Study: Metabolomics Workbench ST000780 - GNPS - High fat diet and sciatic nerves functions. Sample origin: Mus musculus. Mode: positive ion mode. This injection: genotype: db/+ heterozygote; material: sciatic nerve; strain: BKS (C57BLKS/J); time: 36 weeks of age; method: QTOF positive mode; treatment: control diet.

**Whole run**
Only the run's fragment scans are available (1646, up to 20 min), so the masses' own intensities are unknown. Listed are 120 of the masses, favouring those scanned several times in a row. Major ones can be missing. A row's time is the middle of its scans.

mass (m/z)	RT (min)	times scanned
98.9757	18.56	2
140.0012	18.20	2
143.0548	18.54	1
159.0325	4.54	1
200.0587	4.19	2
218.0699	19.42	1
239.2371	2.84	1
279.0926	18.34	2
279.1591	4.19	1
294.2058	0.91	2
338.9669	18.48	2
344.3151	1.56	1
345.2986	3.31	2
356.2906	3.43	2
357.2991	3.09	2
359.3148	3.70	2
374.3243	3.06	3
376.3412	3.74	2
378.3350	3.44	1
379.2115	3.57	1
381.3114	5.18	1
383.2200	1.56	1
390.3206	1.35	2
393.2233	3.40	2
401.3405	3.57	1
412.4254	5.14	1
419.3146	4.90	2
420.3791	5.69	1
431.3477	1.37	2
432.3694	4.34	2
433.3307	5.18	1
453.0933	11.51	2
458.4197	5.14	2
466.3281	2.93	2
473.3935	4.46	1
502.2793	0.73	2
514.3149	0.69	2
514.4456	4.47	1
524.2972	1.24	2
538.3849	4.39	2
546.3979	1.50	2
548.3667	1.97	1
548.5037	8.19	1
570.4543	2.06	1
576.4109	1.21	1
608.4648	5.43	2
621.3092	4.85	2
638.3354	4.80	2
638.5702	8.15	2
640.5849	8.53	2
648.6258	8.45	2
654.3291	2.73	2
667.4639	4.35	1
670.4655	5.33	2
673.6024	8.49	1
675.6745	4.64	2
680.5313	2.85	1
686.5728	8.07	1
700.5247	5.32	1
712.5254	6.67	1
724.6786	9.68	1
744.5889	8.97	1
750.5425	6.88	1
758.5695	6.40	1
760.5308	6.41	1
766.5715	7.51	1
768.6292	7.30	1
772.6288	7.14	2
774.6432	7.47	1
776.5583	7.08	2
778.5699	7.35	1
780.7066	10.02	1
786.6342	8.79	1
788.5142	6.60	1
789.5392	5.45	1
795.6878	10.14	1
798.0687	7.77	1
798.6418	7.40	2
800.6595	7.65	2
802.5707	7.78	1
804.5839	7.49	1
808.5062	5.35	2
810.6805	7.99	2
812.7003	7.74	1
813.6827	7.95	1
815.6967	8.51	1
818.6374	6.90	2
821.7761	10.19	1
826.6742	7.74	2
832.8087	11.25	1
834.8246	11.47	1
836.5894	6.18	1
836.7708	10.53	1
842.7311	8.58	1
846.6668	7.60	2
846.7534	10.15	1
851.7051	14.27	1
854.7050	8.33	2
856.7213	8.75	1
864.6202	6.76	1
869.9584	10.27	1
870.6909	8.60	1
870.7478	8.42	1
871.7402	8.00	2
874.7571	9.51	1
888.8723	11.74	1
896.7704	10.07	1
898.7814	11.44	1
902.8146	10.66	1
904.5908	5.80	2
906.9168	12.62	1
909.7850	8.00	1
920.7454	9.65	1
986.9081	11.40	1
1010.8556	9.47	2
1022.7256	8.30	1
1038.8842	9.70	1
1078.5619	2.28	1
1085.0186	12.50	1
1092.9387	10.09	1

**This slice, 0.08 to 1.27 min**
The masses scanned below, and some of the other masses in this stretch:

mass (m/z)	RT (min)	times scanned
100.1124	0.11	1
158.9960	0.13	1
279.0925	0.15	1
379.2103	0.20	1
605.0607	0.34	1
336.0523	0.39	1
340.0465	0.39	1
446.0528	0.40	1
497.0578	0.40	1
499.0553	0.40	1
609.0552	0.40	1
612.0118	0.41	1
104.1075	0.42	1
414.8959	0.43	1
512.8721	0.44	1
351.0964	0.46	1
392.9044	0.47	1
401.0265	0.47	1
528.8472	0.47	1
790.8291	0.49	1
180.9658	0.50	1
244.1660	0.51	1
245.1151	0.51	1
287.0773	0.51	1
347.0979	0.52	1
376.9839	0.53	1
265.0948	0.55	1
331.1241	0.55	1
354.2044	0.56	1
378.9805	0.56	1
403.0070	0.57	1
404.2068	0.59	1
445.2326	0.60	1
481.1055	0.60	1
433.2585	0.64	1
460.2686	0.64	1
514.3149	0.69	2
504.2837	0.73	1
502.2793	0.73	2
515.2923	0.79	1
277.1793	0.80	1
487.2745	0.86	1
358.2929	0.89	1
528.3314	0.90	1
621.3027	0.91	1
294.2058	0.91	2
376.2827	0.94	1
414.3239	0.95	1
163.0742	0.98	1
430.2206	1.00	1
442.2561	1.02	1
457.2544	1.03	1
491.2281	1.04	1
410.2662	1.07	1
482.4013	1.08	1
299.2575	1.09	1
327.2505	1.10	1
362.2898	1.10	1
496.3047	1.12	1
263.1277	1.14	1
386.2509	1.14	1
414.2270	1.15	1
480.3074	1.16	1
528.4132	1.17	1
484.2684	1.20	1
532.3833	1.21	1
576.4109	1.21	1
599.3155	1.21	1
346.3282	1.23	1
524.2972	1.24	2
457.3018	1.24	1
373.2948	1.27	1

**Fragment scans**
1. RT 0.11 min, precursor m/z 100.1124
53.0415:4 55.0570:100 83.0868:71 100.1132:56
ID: The ion is C6H14N+.

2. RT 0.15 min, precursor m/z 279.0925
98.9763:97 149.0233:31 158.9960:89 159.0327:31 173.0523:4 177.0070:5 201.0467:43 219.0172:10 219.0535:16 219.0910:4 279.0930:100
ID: The ion is C18H16OP+. Some main peaks are unassigned, so the spectrum may be mixed.

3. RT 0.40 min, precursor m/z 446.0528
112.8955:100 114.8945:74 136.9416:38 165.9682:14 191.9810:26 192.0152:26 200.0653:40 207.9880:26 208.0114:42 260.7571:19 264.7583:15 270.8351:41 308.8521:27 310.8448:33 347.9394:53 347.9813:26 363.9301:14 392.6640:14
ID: Likely inorganic or metal-containing ion. Confidence 0.65.

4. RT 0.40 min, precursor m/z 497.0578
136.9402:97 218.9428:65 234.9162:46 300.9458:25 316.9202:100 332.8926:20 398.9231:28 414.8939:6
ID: Likely inorganic or metal-containing ion. Confidence 0.80.

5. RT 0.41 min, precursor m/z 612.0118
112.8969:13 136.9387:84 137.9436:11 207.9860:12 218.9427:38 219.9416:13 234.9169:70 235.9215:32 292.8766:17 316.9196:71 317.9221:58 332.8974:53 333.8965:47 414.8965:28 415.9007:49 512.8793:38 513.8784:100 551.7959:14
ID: Likely inorganic or metal-containing ion. Confidence 0.80.

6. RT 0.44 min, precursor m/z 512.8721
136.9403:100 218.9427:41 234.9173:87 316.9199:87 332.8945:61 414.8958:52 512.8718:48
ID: Likely inorganic or metal-containing ion. Confidence 0.80.

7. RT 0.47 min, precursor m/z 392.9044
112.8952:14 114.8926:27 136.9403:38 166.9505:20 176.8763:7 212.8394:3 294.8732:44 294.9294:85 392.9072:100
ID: Likely inorganic or metal-containing ion. Confidence 0.80.

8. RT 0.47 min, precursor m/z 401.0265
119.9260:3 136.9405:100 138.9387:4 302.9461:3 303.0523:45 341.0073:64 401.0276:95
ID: Neutral losses: C2H4O2 to 341.0073, H3PO4 to 303.0523. Formula: undetermined. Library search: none.

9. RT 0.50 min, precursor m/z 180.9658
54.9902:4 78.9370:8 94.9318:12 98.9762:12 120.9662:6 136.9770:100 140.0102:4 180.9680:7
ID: Likely inorganic or metal-containing ion. Confidence 0.80.

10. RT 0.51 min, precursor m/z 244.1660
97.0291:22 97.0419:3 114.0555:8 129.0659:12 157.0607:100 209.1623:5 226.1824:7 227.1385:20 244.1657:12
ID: C11H22N3O3+; most likely C11H18N2O3 as [M+NH4]+. No structure assigned. Confidence 0.77.
Structure candidates for C11H18N2O3 [M+NH4]+, most likely first:
- pentobarbital, CCCC(C)C1(CC)C(=O)NC(=O)NC1=O, p=0.16
- 5-ethyl-5-pentan-3-yl-1,3-diazinane-2,4,6-trione, CCC(CC)C1(CC)C(=O)NC(=O)NC1=O, p=0.09
- 5-ethyl-5-(2-methylbutan-2-yl)-1,3-diazinane-2,4,6-trione, CCC(C)(C)C1(CC)C(=O)NC(=O)NC1=O, p=0.06
- something else, p=0.69
Annotated peaks:
- m/z 97.0291 C5H5O2+
- m/z 114.0555 C5H8NO2+
- m/z 129.0659 C5H9N2O2+
- m/z 157.0607 C6H9N2O3+ loss of C5H13N
- m/z 227.1385 C11H19N2O3+ loss of NH3
- m/z 244.1657 C11H22N3O3+ (precursor)

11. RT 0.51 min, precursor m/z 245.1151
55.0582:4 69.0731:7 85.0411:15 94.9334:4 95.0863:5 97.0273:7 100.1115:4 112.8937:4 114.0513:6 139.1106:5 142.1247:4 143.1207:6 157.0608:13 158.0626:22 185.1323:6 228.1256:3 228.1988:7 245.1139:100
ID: By mass alone: 157.0608 C6H9N2O3+, 100.1115 C6H14N+, 95.0863 C7H11+. Formula: undetermined. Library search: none.

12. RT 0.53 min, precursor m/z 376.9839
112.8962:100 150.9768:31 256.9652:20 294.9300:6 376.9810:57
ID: Likely inorganic or metal-containing ion. Confidence 0.80.

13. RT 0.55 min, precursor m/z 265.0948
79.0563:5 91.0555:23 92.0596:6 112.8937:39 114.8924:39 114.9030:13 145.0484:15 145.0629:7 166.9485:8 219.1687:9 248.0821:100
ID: Elutes with scan 10, and together they fit one molecule, C11H18N2O3, as [M+NH4]+ there and [M+K]+ here. So this ion is probably C11H18KN2O3+.

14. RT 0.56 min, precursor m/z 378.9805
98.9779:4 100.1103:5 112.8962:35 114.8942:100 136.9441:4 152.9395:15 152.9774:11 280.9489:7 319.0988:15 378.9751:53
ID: Likely inorganic or metal-containing ion. Confidence 0.80.

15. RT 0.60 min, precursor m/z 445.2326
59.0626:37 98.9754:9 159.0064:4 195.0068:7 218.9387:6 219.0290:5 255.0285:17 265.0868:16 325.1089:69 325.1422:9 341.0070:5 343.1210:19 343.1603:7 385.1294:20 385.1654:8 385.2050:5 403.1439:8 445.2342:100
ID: The ion is C24H33N2O6+. This ion alone may not settle the call. Some main peaks are unassigned, so the spectrum may be mixed.

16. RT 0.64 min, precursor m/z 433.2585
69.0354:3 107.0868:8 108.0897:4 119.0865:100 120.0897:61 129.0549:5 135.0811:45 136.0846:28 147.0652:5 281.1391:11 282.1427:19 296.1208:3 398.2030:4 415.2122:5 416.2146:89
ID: By mass alone: 135.0811 C9H11O+, 119.0865 C9H11+. Formula: undetermined. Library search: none.

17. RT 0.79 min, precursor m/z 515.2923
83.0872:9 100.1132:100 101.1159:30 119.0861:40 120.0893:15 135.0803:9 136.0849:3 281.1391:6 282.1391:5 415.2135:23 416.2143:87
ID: By mass alone: 119.0861 C9H11+, 100.1132 C6H14N+. Formula: undetermined. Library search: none.

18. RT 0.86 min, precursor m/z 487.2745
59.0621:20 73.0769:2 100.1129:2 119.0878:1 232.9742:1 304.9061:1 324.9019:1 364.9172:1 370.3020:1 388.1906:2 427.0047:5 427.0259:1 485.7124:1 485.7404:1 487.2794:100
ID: By mass alone: 100.1129 C6H14N+, 73.0769 C3H9N2+. Formula: undetermined. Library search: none.

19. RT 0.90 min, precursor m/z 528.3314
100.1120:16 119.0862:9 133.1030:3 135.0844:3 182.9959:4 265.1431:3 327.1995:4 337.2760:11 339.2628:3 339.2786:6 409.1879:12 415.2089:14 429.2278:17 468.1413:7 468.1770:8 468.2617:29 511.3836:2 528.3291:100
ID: By mass alone: 119.0862 C9H11+, 100.1120 C6H14N+. Formula: undetermined. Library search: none.

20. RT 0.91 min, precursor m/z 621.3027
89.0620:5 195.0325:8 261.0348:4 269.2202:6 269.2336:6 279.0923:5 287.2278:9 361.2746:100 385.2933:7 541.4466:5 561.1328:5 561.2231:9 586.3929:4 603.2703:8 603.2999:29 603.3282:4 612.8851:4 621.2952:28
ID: Likely the lipid LPI 20:4 (C29H49O12P, [M+H]+). Confidence 0.76.
Annotated peaks:
- m/z 361.2746 C23H37O3+
- m/z 385.2933 C22H41O5+

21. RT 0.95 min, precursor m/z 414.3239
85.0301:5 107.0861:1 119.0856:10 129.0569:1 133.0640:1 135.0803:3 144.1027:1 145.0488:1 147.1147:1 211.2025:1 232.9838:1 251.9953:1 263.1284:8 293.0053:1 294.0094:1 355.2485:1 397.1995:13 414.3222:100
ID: By mass alone: 144.1027 C7H14NO2+, 119.0856 C9H11+, 107.0861 C8H11+. Formula: undetermined. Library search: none.

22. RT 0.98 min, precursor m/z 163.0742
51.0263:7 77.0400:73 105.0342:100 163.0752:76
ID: Ion formula probably C10H11O2+. May be an in-source fragment. Confidence 0.70.
Annotated peaks:
- m/z 105.0342 C7H5O+ loss of C3H6O
- m/z 163.0752 C10H11O2+ (precursor)

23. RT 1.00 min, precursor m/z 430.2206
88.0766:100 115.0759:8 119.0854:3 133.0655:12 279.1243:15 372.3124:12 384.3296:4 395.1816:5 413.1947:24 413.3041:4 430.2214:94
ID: Neutral losses: NH3 to 413.1947. By mass alone: 115.0759 C6H11O2+, 88.0766 C4H10NO+. Tentative formulas, best first: C22H33NNaO6+ 0.17. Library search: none.

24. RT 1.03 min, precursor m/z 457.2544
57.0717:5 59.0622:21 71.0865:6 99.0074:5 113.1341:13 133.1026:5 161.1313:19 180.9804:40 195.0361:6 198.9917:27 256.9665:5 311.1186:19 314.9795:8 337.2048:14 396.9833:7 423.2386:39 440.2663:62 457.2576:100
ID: By mass alone: 99.0074 C4H3O3+, 71.0865 C5H11+. Formula: undetermined. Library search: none.

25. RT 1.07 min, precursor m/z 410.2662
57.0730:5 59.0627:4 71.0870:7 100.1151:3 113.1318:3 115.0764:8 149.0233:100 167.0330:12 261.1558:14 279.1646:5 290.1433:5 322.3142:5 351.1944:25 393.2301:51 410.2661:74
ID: Neutral losses: C3H9N to 351.1944. By mass alone: 115.0764 C6H11O2+. Formula: undetermined. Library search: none.

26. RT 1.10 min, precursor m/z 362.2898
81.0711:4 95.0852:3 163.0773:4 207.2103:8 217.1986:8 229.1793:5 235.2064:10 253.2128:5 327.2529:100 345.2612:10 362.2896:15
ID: Neutral losses: H2O + NH3 to 327.2529. Tentative formulas, best first: C19H40NO5+ 0.71. If right, neutral C19H36O5, [M+NH4]+. Under C19H40NO5+: assigned product ions: 327.2529 C19H35O4+, 235.2064 C16H27O+, 229.1793 C13H25O3+. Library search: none.

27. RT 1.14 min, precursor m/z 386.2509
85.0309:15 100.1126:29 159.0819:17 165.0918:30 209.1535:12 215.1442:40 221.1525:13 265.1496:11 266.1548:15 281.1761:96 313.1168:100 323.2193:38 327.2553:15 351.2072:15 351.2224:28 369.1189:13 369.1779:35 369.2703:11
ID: By mass alone: 100.1126 C6H14N+. Formula: undetermined. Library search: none.

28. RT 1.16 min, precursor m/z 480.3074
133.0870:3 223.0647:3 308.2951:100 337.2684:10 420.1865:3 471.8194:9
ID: Ion formula probably C23H47NO7P+. Confidence 0.80. Class: Glycerophospholipids.
Structure candidates for C23H46NO7P [M+H]+, most likely first:
- GP-NAE 18:1, CCCCCCCCC=CCCCCCCCC(=O)NCCOP(=O)(O)OCC(O)CO, p=0.56
- something else, p=0.44
Annotated peaks:
- m/z 308.2951 C20H38NO+

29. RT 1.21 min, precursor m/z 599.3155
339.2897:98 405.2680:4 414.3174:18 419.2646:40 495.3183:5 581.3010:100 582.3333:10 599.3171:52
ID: Ion formula probably C27H52O12P+. Confidence 0.59.
Annotated peaks:
- m/z 339.2897 C21H39O3+
- m/z 419.2646 C21H39O8+
- m/z 599.3171 C27H52O12P+ (precursor)

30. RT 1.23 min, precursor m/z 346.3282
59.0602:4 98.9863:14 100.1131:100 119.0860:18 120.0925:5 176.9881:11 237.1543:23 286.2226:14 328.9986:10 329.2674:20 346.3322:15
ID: By mass alone: 119.0860 C9H11+, 100.1131 C6H14N+. Formula: undetermined. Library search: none.

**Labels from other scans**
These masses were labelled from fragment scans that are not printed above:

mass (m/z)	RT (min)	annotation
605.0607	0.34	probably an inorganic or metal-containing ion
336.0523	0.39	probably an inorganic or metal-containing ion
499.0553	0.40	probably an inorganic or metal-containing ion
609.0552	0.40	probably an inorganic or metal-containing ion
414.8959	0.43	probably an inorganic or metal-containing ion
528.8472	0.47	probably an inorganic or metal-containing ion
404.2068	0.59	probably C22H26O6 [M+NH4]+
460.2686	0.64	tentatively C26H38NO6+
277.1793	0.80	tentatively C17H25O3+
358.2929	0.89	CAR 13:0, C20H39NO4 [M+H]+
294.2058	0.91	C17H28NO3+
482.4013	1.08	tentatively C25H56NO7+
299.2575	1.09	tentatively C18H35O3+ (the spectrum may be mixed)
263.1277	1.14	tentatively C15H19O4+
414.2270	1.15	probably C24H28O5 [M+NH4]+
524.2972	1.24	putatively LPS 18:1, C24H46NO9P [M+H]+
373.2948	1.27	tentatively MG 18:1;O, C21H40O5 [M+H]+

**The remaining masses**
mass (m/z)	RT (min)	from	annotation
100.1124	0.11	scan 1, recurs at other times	probably C6H14N+ (perhaps background, or a peak's tail)
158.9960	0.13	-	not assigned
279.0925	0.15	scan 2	probably C18H16OP+ (the spectrum may be mixed)
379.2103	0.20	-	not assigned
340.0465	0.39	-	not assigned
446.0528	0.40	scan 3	probably an inorganic or metal-containing ion
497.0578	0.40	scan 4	probably an inorganic or metal-containing ion
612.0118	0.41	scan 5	probably an inorganic or metal-containing ion
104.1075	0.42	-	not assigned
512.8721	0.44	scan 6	probably an inorganic or metal-containing ion
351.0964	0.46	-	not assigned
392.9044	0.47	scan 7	probably an inorganic or metal-containing ion
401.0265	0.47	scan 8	not assigned
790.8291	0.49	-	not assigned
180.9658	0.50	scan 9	probably an inorganic or metal-containing ion
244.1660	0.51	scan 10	probably C11H18N2O3 [M+NH4]+
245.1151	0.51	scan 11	not assigned
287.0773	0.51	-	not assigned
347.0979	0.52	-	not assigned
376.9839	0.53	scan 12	probably an inorganic or metal-containing ion
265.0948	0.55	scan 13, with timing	probably [M+K]+ of the molecule that gives 244.1660 (C11H18N2O3)
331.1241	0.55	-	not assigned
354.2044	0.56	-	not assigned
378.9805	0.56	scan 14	probably an inorganic or metal-containing ion
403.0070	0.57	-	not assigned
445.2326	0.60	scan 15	probably C24H33N2O6+ (the spectrum may be mixed)
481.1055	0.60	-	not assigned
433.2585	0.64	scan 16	not assigned
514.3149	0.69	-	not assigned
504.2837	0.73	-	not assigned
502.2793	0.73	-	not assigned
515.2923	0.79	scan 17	not assigned
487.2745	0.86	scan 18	not assigned
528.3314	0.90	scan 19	not assigned
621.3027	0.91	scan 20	likely LPI 20:4, C29H49O12P [M+H]+
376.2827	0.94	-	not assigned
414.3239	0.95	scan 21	not assigned
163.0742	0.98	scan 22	tentatively C10H11O2+
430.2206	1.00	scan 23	not assigned
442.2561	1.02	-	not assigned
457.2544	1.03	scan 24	not assigned
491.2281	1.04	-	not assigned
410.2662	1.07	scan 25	not assigned
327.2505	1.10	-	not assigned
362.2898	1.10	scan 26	not assigned
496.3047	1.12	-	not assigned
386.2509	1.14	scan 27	not assigned
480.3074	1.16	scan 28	tentatively C23H47NO7P+
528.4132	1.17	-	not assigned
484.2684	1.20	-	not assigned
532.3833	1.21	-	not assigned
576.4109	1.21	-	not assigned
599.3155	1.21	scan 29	tentatively C27H52O12P+
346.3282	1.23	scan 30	not assigned
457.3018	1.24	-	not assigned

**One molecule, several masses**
- At 0.51 min, 2 masses probably come from one molecule, C11H18N2O3: 244.1660 [M+NH4]+ and 265.0948 [M+K]+.